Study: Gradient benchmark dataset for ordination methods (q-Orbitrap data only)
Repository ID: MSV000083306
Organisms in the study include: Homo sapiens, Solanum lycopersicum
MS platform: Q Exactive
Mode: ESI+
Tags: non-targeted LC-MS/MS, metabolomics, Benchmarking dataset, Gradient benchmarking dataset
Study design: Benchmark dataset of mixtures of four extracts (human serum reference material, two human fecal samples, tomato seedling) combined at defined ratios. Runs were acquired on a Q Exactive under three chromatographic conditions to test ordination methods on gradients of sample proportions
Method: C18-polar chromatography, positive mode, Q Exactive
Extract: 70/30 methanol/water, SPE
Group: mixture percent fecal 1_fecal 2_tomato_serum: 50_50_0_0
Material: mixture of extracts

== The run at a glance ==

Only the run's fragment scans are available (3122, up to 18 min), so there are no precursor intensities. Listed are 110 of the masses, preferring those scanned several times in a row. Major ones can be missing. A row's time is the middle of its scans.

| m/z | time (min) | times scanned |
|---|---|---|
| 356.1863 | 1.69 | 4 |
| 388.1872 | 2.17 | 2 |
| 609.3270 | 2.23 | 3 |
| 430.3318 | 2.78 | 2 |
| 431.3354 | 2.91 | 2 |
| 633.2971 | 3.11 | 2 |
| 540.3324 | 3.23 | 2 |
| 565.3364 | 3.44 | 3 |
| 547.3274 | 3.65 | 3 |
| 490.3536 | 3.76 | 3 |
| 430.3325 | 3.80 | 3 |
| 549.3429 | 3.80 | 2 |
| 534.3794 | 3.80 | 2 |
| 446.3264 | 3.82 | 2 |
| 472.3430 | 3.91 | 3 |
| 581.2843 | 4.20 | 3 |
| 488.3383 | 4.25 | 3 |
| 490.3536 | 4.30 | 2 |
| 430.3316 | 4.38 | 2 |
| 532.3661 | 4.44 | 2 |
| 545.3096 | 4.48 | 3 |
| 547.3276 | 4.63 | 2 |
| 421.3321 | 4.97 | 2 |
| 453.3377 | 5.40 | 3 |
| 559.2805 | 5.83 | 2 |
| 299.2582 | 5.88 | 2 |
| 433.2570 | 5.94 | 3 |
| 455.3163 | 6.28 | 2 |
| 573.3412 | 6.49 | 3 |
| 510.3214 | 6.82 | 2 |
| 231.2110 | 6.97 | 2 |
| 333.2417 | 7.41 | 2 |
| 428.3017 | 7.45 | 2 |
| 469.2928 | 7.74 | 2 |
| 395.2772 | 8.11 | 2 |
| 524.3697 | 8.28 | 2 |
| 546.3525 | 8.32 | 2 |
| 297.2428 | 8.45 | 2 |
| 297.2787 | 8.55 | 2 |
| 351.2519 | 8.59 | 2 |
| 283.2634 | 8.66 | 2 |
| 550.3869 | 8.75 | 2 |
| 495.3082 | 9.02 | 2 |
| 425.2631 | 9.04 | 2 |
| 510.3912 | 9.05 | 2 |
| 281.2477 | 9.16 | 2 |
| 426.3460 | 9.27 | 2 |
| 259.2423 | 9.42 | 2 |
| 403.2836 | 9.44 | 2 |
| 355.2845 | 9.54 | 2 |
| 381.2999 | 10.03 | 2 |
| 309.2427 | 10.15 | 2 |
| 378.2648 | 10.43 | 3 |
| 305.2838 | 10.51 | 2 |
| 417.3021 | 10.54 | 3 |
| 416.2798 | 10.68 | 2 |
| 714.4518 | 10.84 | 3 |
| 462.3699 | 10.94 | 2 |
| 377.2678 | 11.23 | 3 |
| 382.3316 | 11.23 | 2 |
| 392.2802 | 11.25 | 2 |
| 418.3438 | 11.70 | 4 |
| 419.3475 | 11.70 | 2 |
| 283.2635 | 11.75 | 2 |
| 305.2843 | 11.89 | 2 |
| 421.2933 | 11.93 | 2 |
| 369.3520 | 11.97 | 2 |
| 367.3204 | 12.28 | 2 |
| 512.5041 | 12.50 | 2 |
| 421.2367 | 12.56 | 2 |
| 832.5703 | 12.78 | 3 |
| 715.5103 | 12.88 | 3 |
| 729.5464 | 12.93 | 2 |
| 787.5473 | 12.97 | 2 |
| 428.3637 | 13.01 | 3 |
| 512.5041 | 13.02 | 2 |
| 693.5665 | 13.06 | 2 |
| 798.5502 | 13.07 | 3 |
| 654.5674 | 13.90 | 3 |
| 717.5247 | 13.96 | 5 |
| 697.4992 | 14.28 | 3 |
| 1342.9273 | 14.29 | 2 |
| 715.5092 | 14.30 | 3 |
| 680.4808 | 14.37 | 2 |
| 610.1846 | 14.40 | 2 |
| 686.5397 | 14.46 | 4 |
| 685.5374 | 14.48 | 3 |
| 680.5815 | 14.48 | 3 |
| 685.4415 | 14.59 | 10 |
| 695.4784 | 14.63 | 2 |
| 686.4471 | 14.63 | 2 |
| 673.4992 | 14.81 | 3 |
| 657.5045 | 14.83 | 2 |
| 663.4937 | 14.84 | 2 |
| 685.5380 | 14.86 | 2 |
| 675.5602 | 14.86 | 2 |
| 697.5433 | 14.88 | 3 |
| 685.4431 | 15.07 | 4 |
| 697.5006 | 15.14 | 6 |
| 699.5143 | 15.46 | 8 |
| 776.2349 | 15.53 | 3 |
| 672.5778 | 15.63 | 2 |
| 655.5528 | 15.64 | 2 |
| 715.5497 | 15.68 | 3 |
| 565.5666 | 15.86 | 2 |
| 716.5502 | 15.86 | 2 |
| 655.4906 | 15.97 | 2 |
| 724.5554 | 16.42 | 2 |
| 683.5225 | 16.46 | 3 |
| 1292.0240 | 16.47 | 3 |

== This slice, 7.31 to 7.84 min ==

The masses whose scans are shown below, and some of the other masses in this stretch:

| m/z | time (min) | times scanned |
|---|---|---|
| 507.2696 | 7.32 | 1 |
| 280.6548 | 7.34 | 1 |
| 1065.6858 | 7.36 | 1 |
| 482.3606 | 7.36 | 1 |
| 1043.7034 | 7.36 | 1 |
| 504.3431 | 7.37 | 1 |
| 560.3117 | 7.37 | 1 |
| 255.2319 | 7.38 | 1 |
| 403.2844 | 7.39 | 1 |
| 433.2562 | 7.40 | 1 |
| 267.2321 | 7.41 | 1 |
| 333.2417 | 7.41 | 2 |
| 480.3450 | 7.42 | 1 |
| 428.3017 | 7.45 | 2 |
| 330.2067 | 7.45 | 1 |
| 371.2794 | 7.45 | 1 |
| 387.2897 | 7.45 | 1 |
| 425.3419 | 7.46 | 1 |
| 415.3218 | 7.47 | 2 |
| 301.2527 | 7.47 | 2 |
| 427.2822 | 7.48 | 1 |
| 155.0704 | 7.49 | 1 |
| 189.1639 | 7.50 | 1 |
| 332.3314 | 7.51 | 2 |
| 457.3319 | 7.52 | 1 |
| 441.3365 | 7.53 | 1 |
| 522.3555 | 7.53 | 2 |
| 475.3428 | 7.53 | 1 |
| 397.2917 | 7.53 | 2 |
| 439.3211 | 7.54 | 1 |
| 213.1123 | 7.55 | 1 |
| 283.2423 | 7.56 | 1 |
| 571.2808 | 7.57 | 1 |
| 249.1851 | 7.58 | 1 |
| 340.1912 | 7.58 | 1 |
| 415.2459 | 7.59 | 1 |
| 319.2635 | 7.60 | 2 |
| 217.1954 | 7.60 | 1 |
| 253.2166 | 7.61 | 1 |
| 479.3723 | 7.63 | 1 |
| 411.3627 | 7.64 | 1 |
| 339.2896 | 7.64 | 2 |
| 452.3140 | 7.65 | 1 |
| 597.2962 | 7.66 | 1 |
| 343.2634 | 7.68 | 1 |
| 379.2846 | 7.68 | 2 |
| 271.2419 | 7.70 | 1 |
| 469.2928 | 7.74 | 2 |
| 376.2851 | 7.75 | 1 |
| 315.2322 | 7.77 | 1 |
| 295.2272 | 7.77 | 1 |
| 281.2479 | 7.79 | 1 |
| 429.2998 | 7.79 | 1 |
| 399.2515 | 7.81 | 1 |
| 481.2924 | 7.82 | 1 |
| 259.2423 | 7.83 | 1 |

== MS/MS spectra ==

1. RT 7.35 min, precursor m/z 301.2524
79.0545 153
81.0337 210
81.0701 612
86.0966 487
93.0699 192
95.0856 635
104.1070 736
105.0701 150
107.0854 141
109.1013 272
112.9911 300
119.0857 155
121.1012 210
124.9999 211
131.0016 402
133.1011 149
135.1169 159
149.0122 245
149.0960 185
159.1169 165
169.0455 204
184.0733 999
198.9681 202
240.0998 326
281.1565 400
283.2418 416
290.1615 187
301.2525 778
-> Losses from the precursor: H2O to 283.2418. Low-mass fragments fit 159.1169 C12H15+, 149.0960 C10H13O+, 133.1011 C10H13+, 119.0857 C9H11+, 109.1013 C8H13+, 107.0854 C8H11+, 105.0701 C8H9+, 95.0856 C7H11+, 93.0699 C7H9+, 86.0966 C5H12N+, 81.0701 C6H9+, 81.0337 C5H5O+, 79.0545 C6H7+.

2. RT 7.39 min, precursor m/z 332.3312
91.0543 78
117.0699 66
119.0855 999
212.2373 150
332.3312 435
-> [M]+ of C23H42N; a weak lead is dodecyl-[(4-ethylphenyl)methyl]-dimethylazanium, CCCCCCCCCCCC[N+](C)(C)Cc1ccc(CC)cc1 or something close to it.
Chance of each structure for C23H42N [M]+: dodecyl-[(4-ethylphenyl)methyl]-dimethylazanium, CCCCCCCCCCCC[N+](C)(C)Cc1ccc(CC)cc1: 0.48; other: 0.52
Annotated peaks: 91.0543 = C7H7+; 117.0699 = C9H9+; 119.0855 = C9H11+; 212.2373 = C14H30N+; 332.3312 = C23H42N+ precursor

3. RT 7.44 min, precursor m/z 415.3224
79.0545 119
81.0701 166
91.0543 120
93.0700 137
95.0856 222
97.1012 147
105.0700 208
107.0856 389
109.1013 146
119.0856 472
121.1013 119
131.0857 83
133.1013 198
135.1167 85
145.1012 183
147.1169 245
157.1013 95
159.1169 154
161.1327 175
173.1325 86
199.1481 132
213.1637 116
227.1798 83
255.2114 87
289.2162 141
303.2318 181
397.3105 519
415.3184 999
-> Composition C27H43O3+; not identified further. Likely class: Steroids and steroid derivatives.
Annotated peaks: 79.0545 = C6H7+; 81.0701 = C6H9+; 91.0543 = C7H7+; 93.0700 = C7H9+; 95.0856 = C7H11+; 97.1012 = C7H13+; 105.0700 = C8H9+; 107.0856 = C8H11+; 109.1013 = C8H13+; 119.0856 = C9H11+; 131.0857 = C10H11+; 133.1013 = C10H13+; 145.1012 = C11H13+; 147.1169 = C11H15+; 157.1013 = C12H13+; 159.1169 = C12H15+; 161.1327 = C12H17+; 173.1325 = C13H17+; 199.1481 = C15H19+; 213.1637 = C16H21+; 227.1798 = C17H23+; 255.2114 = C19H27+; 289.2162 = C19H29O2+; 303.2318 = C20H31O2+; 397.3105 = C27H41O2+ loss of H2O; 415.3184 = C27H43O3+ precursor

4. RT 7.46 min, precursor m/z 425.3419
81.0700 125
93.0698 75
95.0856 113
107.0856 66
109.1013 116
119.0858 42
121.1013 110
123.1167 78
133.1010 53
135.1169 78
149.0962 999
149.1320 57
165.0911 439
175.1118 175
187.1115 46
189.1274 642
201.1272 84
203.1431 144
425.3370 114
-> [M+H]+ of C29H44O2; a weak lead is alpha-Tocotrienol, CC(C)=CCCC(C)=CCCC(C)=CCCC1(C)CCc2c(C)c(O)c(C)c(C)c2O1 or something close to it. Likely class: Prenol lipids.
Chance of each structure for C29H44O2 [M+H]+: alpha-Tocotrienol, CC(C)=CCCC(C)=CCCC(C)=CCCC1(C)CCc2c(C)c(O)c(C)c(C)c2O1: 0.24; CC(=CCCC(C)=CCCC(C)=CCCC1(C)CCc2c(C)cc(C)c(C)c2O1)CO (in silico): 0.10; other: 0.66
Annotated peaks: 81.0700 = C6H9+; 93.0698 = C7H9+; 95.0856 = C7H11+; 107.0856 = C8H11+; 109.1013 = C8H13+; 119.0858 = C9H11+; 123.1167 = C9H15+; 133.1010 = C10H13+; 149.0962 = C10H13O+; 149.1320 = C11H17+; 165.0911 = C10H13O2+; 175.1118 = C12H15O+; 187.1115 = C13H15O+; 189.1274 = C13H17O+; 201.1272 = C14H17O+; 203.1431 = C14H19O+; 425.3370 = C29H45O2+ precursor

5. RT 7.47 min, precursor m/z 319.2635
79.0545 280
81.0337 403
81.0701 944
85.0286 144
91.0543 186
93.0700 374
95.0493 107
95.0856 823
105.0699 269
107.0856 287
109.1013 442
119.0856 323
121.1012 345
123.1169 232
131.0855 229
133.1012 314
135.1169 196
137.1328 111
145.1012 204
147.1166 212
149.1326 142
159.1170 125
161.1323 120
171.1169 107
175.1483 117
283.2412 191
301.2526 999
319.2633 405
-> Composition C21H35O2+; not identified further.
Annotated peaks: 79.0545 = C6H7+; 81.0337 = C5H5O+; 81.0701 = C6H9+; 85.0286 = C4H5O2+; 91.0543 = C7H7+; 93.0700 = C7H9+; 95.0493 = C6H7O+; 95.0856 = C7H11+; 105.0699 = C8H9+; 107.0856 = C8H11+; 109.1013 = C8H13+; 119.0856 = C9H11+; 123.1169 = C9H15+; 131.0855 = C10H11+; 133.1012 = C10H13+; 137.1328 = C10H17+; 145.1012 = C11H13+; 147.1166 = C11H15+; 149.1326 = C11H17+; 159.1170 = C12H15+; 161.1323 = C12H17+; 171.1169 = C13H15+; 175.1483 = C13H19+; 283.2412 = C21H31+ loss of 2 H2O; 301.2526 = C21H33O+ loss of H2O; 319.2633 = C21H35O2+ precursor

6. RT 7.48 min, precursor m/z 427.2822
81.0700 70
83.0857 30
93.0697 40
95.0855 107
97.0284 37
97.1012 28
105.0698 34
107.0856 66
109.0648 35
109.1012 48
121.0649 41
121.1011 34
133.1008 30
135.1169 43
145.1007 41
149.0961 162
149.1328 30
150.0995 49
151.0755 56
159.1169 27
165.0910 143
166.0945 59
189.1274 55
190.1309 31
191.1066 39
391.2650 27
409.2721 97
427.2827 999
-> Losses from the precursor: H2O to 409.2721. Ranked ion formulas (unconfirmed): C20H44O7P+ 0.63; C25H40NaO4+ 0.23. Top candidate: [M+H]+ of C20H43O7P. If C20H44O7P+: assigned ions: 409.2721 C20H42O6P+, 191.1066 C12H15O2+, 189.1274 C13H17O+, 165.0910 C10H13O2+, 159.1169 C12H15+, 151.0755 C9H11O2+, 149.1328 C11H17+, 149.0961 C10H13O+, 145.1007 C11H13+, 133.1008 C10H13+, 121.0649 C8H9O+, 109.1012 C8H13+, 109.0648 C7H9O+, 107.0856 C8H11+, 105.0698 C8H9+, 97.1012 C7H13+, 97.0284 C5H5O2+, 95.0855 C7H11+, 93.0697 C7H9+, 83.0857 C6H11+, 81.0700 C6H9+.

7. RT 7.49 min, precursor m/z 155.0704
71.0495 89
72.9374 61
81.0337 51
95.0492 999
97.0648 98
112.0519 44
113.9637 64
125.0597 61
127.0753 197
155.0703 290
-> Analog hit: 3,4-Dimethoxy-5-hydroxybenzaldehyde | COc1cc(C=O)cc(O)c1OC | [M+H]+ | delta -27.9949 | -CO. (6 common, 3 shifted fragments) Ion C8H11O3+, neutral C8H10O3. The link is tentative.
Annotated peaks: 95.0492 = C6H7O+ loss of C2H4O2; 127.0753 = C7H11O2+ loss of CO; 155.0703 = C8H11O3+ precursor

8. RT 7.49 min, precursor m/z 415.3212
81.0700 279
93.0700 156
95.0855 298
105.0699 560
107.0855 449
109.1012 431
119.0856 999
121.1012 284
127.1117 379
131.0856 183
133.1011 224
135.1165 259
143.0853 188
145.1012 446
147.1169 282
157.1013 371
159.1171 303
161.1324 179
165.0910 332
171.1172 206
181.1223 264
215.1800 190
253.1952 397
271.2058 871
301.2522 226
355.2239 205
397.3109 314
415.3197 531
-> Composition C27H43O3+; not identified further.
Annotated peaks: 81.0700 = C6H9+; 93.0700 = C7H9+; 95.0855 = C7H11+; 105.0699 = C8H9+; 107.0855 = C8H11+; 109.1012 = C8H13+; 119.0856 = C9H11+; 127.1117 = C8H15O+; 131.0856 = C10H11+; 133.1011 = C10H13+; 143.0853 = C11H11+; 145.1012 = C11H13+; 147.1169 = C11H15+; 157.1013 = C12H13+; 159.1171 = C12H15+; 161.1324 = C12H17+; 165.0910 = C10H13O2+; 171.1172 = C13H15+; 181.1223 = C11H17O2+; 215.1800 = C16H23+; 253.1952 = C19H25+; 271.2058 = C19H27O+; 301.2522 = C21H33O+; 397.3109 = C27H41O2+ loss of H2O; 415.3197 = C27H43O3+ precursor

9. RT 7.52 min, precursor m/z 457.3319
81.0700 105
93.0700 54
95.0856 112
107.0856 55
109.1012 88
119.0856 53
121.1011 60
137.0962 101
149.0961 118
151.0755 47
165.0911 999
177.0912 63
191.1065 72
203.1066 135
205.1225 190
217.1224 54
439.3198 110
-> Composition C29H45O4+; not identified further. Likely class: Prenol lipids.
Annotated peaks: 81.0700 = C6H9+; 93.0700 = C7H9+; 95.0856 = C7H11+; 107.0856 = C8H11+; 109.1012 = C8H13+; 119.0856 = C9H11+; 137.0962 = C9H13O+; 149.0961 = C10H13O+; 151.0755 = C9H11O2+; 165.0911 = C10H13O2+; 177.0912 = C11H13O2+; 191.1065 = C12H15O2+; 203.1066 = C13H15O2+; 205.1225 = C13H17O2+; 217.1224 = C14H17O2+; 439.3198 = C29H43O3+ loss of H2O

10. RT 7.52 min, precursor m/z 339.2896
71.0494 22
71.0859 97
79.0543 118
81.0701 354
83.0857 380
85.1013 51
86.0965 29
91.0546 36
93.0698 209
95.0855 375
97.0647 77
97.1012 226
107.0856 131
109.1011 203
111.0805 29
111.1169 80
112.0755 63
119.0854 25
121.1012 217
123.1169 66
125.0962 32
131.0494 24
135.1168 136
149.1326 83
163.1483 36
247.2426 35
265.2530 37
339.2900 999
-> Likely formula C21H40O4 ([M+H-H2O]+, ion C21H39O3+). Likely class: Glycerolipids.
Annotated peaks: 71.0494 = C4H7O+; 71.0859 = C5H11+; 79.0543 = C6H7+; 81.0701 = C6H9+; 83.0857 = C6H11+; 85.1013 = C6H13+; 91.0546 = C7H7+; 93.0698 = C7H9+; 95.0855 = C7H11+; 97.0647 = C6H9O+; 97.1012 = C7H13+; 107.0856 = C8H11+; 109.1011 = C8H13+; 111.0805 = C7H11O+; 111.1169 = C8H15+; 119.0854 = C9H11+; 123.1169 = C9H15+; 125.0962 = C8H13O+; 149.1326 = C11H17+; 163.1483 = C12H19+; 247.2426 = C18H31+ loss of C3H8O3; 265.2530 = C18H33O+ loss of C3H6O2; 339.2900 = C21H39O3+ precursor

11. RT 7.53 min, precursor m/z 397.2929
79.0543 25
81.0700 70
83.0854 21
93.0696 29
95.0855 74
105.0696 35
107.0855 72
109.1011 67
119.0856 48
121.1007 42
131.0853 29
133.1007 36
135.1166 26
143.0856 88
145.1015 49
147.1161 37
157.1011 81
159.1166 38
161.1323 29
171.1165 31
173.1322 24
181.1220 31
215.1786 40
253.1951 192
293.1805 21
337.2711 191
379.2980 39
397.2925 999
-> Losses from the precursor: C2H4O2 to 337.2711. Low-mass fragments fit 173.1322 C13H17+, 171.1165 C13H15+, 161.1323 C12H17+, 159.1166 C12H15+, 157.1011 C12H13+, 145.1015 C11H13+, 143.0856 C11H11+, 133.1007 C10H13+, 131.0853 C10H11+, 119.0856 C9H11+, 109.1011 C8H13+, 107.0855 C8H11+, 105.0696 C8H9+, 95.0855 C7H11+, 93.0696 C7H9+, 83.0854 C6H11+, 81.0700 C6H9+, 79.0543 C6H7+. Ranked ion formulas (unconfirmed): C21H42NaO5+ 0.09.

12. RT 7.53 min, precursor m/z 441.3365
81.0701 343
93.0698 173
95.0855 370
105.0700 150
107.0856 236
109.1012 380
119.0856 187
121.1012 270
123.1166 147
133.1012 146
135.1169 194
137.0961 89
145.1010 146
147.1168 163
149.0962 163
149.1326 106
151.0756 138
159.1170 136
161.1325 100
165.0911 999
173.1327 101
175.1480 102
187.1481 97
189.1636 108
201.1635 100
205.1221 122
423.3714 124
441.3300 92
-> Composition C29H45O3+; not identified further. Likely class: Prenol lipids.
Annotated peaks: 81.0701 = C6H9+; 93.0698 = C7H9+; 95.0855 = C7H11+; 105.0700 = C8H9+; 107.0856 = C8H11+; 109.1012 = C8H13+; 119.0856 = C9H11+; 123.1166 = C9H15+; 133.1012 = C10H13+; 137.0961 = C9H13O+; 145.1010 = C11H13+; 147.1168 = C11H15+; 149.0962 = C10H13O+; 149.1326 = C11H17+; 151.0756 = C9H11O2+; 159.1170 = C12H15+; 161.1325 = C12H17+; 165.0911 = C10H13O2+; 173.1327 = C13H17+; 175.1480 = C13H19+; 187.1481 = C14H19+; 189.1636 = C14H21+; 201.1635 = C15H21+; 205.1221 = C13H17O2+

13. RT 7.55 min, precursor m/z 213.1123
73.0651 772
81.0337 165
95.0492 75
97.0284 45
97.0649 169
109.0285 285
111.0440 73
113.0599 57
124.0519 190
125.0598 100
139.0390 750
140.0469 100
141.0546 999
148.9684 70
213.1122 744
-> Likely formula C11H16O4 ([M+H]+, ion C11H17O4+).
Annotated peaks: 73.0651 = C4H9O+; 81.0337 = C5H5O+; 95.0492 = C6H7O+; 97.0284 = C5H5O2+; 97.0649 = C6H9O+; 109.0285 = C6H5O2+; 111.0440 = C6H7O2+; 113.0599 = C6H9O2+; 124.0519 = C7H8O2+•; 125.0598 = C7H9O2+ loss of C4H8O2; 139.0390 = C7H7O3+ loss of C4H10O; 140.0469 = C7H8O3+•; 141.0546 = C7H9O3+ loss of C4H8O; 213.1122 = C11H17O4+ precursor

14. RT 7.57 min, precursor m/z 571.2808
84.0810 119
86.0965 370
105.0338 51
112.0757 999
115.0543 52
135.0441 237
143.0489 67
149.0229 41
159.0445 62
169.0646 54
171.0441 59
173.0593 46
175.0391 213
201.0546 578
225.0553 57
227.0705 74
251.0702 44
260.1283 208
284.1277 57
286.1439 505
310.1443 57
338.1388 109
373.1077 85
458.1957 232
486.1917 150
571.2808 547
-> Composition C34H39N2O6+; not identified further. Likely class: Benzodioxoles.
Annotated peaks: 84.0810 = C5H10N+; 86.0965 = C5H12N+; 105.0338 = C7H5O+; 112.0757 = C6H10NO+; 115.0543 = C9H7+; 135.0441 = C8H7O2+; 143.0489 = C10H7O+; 149.0229 = C8H5O3+; 159.0445 = C10H7O2+; 169.0646 = C12H9O+; 171.0441 = C11H7O2+; 173.0593 = C11H9O2+; 175.0391 = C10H7O3+; 201.0546 = C12H9O3+; 225.0553 = C14H9O3+; 227.0705 = C14H11O3+; 251.0702 = C16H11O3+; 260.1283 = C15H18NO3+; 284.1277 = C17H18NO3+; 286.1439 = C17H20NO3+; 310.1443 = C19H20NO3+; 338.1388 = C20H20NO4+; 373.1077 = C23H17O5+; 458.1957 = C28H28NO5+; 486.1917 = C29H28NO6+ loss of C5H11N; 571.2808 = C34H39N2O6+ precursor

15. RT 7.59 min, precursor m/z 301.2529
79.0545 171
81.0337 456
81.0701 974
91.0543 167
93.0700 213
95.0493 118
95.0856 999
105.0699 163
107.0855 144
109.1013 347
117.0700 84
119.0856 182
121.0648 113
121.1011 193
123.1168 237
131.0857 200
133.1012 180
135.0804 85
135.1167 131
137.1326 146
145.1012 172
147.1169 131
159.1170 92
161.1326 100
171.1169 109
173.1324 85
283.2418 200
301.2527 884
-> Composition C21H33O+; not identified further.
Annotated peaks: 79.0545 = C6H7+; 81.0337 = C5H5O+; 81.0701 = C6H9+; 91.0543 = C7H7+; 93.0700 = C7H9+; 95.0493 = C6H7O+; 95.0856 = C7H11+; 105.0699 = C8H9+; 107.0855 = C8H11+; 109.1013 = C8H13+; 117.0700 = C9H9+; 119.0856 = C9H11+; 121.0648 = C8H9O+; 123.1168 = C9H15+; 131.0857 = C10H11+; 133.1012 = C10H13+; 135.0804 = C9H11O+; 137.1326 = C10H17+; 145.1012 = C11H13+; 147.1169 = C11H15+; 159.1170 = C12H15+; 161.1326 = C12H17+; 171.1169 = C13H15+; 173.1324 = C13H17+; 283.2418 = C21H31+ loss of H2O; 301.2527 = C21H33O+ precursor

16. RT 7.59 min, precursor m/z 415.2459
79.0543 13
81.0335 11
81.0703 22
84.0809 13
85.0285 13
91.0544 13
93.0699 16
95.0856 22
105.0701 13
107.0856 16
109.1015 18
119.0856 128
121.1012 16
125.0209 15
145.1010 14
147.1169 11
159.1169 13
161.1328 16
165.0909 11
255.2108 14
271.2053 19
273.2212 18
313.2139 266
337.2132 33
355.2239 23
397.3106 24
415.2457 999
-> Likely formula C23H36O5 ([M+Na]+, ion C23H36NaO5+).
Annotated peaks: 79.0543 = C6H7+; 81.0335 = C5H5O+; 81.0703 = C6H9+; 85.0285 = C4H5O2+; 91.0544 = C7H7+; 93.0699 = C7H9+; 95.0856 = C7H11+; 105.0701 = C8H9+; 107.0856 = C8H11+; 109.1015 = C8H13+; 119.0856 = C9H11+; 125.0209 = C4H6NaO3+; 145.1010 = C11H13+; 147.1169 = C11H15+; 159.1169 = C12H15+; 161.1328 = C12H17+; 165.0909 = C10H13O2+; 255.2108 = C19H27+; 271.2053 = C19H27O+; 273.2212 = C19H29O+; 313.2139 = C19H30NaO2+; 337.2132 = C21H30NaO2+ loss of C2H6O3; 355.2239 = C21H32NaO3+ loss of C2H4O2; 415.2457 = C23H36NaO5+ precursor

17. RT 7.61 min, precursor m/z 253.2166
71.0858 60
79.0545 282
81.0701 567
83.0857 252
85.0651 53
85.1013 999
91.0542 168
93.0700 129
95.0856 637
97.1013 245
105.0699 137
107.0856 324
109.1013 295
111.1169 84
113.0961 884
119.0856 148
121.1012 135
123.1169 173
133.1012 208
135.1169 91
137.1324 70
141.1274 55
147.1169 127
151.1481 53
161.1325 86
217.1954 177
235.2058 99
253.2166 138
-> Composition C16H29O2+; not identified further. Likely class: Fatty Acyls.
Chance of each structure for C16H30O3 [M+H-H2O]+: 10-keto palmitic acid, CCCCCCC(=O)CCCCCCCCC(=O)O: 0.51; other: 0.49
Annotated peaks: 71.0858 = C5H11+; 79.0545 = C6H7+; 81.0701 = C6H9+; 83.0857 = C6H11+; 85.0651 = C5H9O+; 85.1013 = C6H13+; 91.0542 = C7H7+; 93.0700 = C7H9+; 95.0856 = C7H11+; 97.1013 = C7H13+; 105.0699 = C8H9+; 107.0856 = C8H11+; 109.1013 = C8H13+; 111.1169 = C8H15+; 113.0961 = C7H13O+; 119.0856 = C9H11+; 123.1169 = C9H15+; 133.1012 = C10H13+; 137.1324 = C10H17+; 141.1274 = C9H17O+; 151.1481 = C11H19+; 217.1954 = C16H25+ loss of 2 H2O; 235.2058 = C16H27O+ loss of H2O; 253.2166 = C16H29O2+ precursor

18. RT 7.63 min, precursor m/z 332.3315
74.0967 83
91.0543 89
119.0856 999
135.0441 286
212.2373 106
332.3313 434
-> [M]+ of C23H42N; a weak lead is dodecyl-[(4-ethylphenyl)methyl]-dimethylazanium, CCCCCCCCCCCC[N+](C)(C)Cc1ccc(CC)cc1 or something close to it. Likely class: Benzene and substituted derivatives.
Chance of each structure for C23H42N [M]+: dodecyl-[(4-ethylphenyl)methyl]-dimethylazanium, CCCCCCCCCCCC[N+](C)(C)Cc1ccc(CC)cc1: 0.40; other: 0.60
Annotated peaks: 74.0967 = C4H12N+; 91.0543 = C7H7+; 119.0856 = C9H11+; 212.2373 = C14H30N+; 332.3313 = C23H42N+ precursor

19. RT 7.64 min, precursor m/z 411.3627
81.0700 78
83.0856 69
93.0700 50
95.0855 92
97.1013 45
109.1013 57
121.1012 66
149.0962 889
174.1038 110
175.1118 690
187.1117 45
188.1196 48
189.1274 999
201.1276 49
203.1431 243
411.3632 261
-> Composition C29H47O+; not identified further. Likely class: Prenol lipids.
Annotated peaks: 81.0700 = C6H9+; 83.0856 = C6H11+; 93.0700 = C7H9+; 95.0855 = C7H11+; 97.1013 = C7H13+; 109.1013 = C8H13+; 149.0962 = C10H13O+; 174.1038 = C12H14O+•; 175.1118 = C12H15O+; 187.1117 = C13H15O+; 189.1274 = C13H17O+; 201.1276 = C14H17O+; 203.1431 = C14H19O+; 411.3632 = C29H47O+ precursor

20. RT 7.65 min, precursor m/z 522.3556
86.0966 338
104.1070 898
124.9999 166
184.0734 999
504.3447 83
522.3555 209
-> lysophosphatidylcholine; LPC 18:1; C26H52NO7P; [M+H]+. Double-bond position and branching are not determined.
Annotated peaks: 86.0966 = C5H12N+; 104.1070 = C5H14NO+; 124.9999 = C2H6O4P+; 184.0734 = C5H15NO4P+; 504.3447 = C26H51NO6P+ loss of H2O; 522.3555 = C26H53NO7P+ precursor

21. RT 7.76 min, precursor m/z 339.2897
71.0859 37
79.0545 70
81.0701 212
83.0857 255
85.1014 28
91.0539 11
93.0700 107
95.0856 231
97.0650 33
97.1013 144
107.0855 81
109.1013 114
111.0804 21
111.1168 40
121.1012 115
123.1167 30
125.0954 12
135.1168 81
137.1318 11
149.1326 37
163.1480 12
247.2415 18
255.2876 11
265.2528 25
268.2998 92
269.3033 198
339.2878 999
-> Composition C21H39O3+; not identified further. Likely class: Glycerolipids.
Annotated peaks: 71.0859 = C5H11+; 79.0545 = C6H7+; 81.0701 = C6H9+; 83.0857 = C6H11+; 85.1014 = C6H13+; 91.0539 = C7H7+; 93.0700 = C7H9+; 95.0856 = C7H11+; 97.0650 = C6H9O+; 97.1013 = C7H13+; 107.0855 = C8H11+; 109.1013 = C8H13+; 111.0804 = C7H11O+; 111.1168 = C8H15+; 123.1167 = C9H15+; 125.0954 = C8H13O+; 137.1318 = C10H17+; 149.1326 = C11H17+; 163.1480 = C12H19+; 247.2415 = C18H31+ loss of C3H8O3; 265.2528 = C18H33O+ loss of C3H6O2; 339.2878 = C21H39O3+ precursor

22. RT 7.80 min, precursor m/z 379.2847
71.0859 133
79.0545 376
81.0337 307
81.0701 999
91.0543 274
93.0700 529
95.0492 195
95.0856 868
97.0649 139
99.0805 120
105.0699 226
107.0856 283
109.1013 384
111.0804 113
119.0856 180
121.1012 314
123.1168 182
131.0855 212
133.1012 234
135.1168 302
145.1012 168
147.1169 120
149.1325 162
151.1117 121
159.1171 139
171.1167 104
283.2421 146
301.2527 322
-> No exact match. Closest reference: MG 18:3 ([M+H]+ 353.2686), shifted by +26.0157 (+C2H2). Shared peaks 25, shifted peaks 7. Ion C23H39O4+, neutral C23H38O4. Reads as C2H2 more (two carbons and a double bond). The link is tentative.
Annotated peaks: 79.0545 = C6H7+; 81.0701 = C6H9+; 91.0543 = C7H7+; 93.0700 = C7H9+; 95.0856 = C7H11+; 97.0649 = C6H9O+; 99.0805 = C6H11O+; 105.0699 = C8H9+; 107.0856 = C8H11+; 109.1013 = C8H13+; 111.0804 = C7H11O+; 119.0856 = C9H11+; 123.1168 = C9H15+; 131.0855 = C10H11+; 133.1012 = C10H13+; 145.1012 = C11H13+; 147.1169 = C11H15+; 149.1325 = C11H17+; 159.1171 = C12H15+; 171.1167 = C13H15+

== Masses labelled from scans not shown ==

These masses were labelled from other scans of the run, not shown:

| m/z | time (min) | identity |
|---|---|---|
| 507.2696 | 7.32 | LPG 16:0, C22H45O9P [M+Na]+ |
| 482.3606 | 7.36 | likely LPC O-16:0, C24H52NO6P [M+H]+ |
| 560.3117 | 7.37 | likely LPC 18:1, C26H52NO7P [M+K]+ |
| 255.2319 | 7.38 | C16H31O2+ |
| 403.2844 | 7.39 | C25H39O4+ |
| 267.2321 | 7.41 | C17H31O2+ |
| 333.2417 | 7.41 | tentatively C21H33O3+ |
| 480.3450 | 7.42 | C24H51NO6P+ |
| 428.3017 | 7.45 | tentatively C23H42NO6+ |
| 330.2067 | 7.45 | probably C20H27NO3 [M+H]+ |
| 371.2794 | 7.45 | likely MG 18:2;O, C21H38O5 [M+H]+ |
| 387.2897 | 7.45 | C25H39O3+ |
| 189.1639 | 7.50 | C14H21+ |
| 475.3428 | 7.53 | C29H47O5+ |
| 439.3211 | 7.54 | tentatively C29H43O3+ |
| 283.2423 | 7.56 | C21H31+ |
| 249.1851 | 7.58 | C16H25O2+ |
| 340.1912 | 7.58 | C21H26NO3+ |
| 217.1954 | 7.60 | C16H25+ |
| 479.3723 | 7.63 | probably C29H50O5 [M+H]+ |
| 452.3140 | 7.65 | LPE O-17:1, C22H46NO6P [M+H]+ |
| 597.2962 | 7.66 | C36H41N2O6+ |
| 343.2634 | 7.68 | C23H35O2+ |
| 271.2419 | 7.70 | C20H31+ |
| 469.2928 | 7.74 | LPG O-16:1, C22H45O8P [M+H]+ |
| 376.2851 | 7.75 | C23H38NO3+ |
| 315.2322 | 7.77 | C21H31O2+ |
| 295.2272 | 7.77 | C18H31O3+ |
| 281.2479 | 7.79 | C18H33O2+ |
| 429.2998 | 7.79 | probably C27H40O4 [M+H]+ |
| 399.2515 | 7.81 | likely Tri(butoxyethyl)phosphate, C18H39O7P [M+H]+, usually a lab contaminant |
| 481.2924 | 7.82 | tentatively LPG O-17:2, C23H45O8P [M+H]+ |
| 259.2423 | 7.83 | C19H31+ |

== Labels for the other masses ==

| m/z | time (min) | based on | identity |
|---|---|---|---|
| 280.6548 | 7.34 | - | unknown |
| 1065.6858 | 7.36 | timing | probably [2M+Na]+ of the molecule that gives 560.3117 (likely LPC 18:1) |
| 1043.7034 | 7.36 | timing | probably [2M+H]+ of the molecule that gives 560.3117 (likely LPC 18:1) |
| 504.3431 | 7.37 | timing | probably [M+Na]+ of the molecule that gives 482.3606 (likely LPC O-16:0) |
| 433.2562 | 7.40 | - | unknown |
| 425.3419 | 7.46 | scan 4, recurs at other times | tentatively alpha-Tocotrienol or an isomer, C29H44O2 [M+H]+ (perhaps background, or a peak's tail) |
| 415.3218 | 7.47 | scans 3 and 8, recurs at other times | C27H43O3+ (perhaps background, or a peak's tail) |
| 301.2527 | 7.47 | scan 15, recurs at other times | C21H33O+ (perhaps background, or a peak's tail) |
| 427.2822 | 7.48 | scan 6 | unknown |
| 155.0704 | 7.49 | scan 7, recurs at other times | probably C8H10O3 [M+H]+ (perhaps background, or a peak's tail) |
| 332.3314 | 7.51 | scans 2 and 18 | tentatively dodecyl-[(4-ethylphenyl)methyl]-dimethylazanium or an isomer, C23H42N [M]+, usually a lab contaminant |
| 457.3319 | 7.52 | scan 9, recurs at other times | C29H45O4+ (perhaps background, or a peak's tail) |
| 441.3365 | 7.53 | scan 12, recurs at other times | C29H45O3+ (perhaps background, or a peak's tail) |
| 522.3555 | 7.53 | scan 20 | LPC 18:1, C26H52NO7P [M+H]+ |
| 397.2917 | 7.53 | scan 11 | unknown |
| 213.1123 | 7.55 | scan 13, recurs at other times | probably C11H16O4 [M+H]+ (perhaps background, or a peak's tail) |
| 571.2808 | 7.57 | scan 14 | C34H39N2O6+ |
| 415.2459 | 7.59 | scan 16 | probably C23H36O5 [M+Na]+ |
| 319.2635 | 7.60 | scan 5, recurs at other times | C21H35O2+ (perhaps background, or a peak's tail) |
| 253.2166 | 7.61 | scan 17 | C16H29O2+ |
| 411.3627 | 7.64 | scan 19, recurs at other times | C29H47O+ (perhaps background, or a peak's tail) |
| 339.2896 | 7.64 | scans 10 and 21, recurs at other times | probably C21H40O4 [M+H-H2O]+ (perhaps background, or a peak's tail) |
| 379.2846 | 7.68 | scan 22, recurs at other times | probably C23H38O4 [M+H]+ (perhaps background, or a peak's tail) |

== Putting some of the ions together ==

- At 7.36 min, 2 masses probably come from one molecule, likely LPC O-16:0 (C24H52NO6P): 482.3606 [M+H]+ and 504.3431 [M+Na]+.
- At 7.37 min, 3 masses probably come from one molecule, likely LPC 18:1 (C26H52NO7P): 560.3117 [M+K]+, 1043.7034 [2M+H]+ and 1065.6858 [2M+Na]+.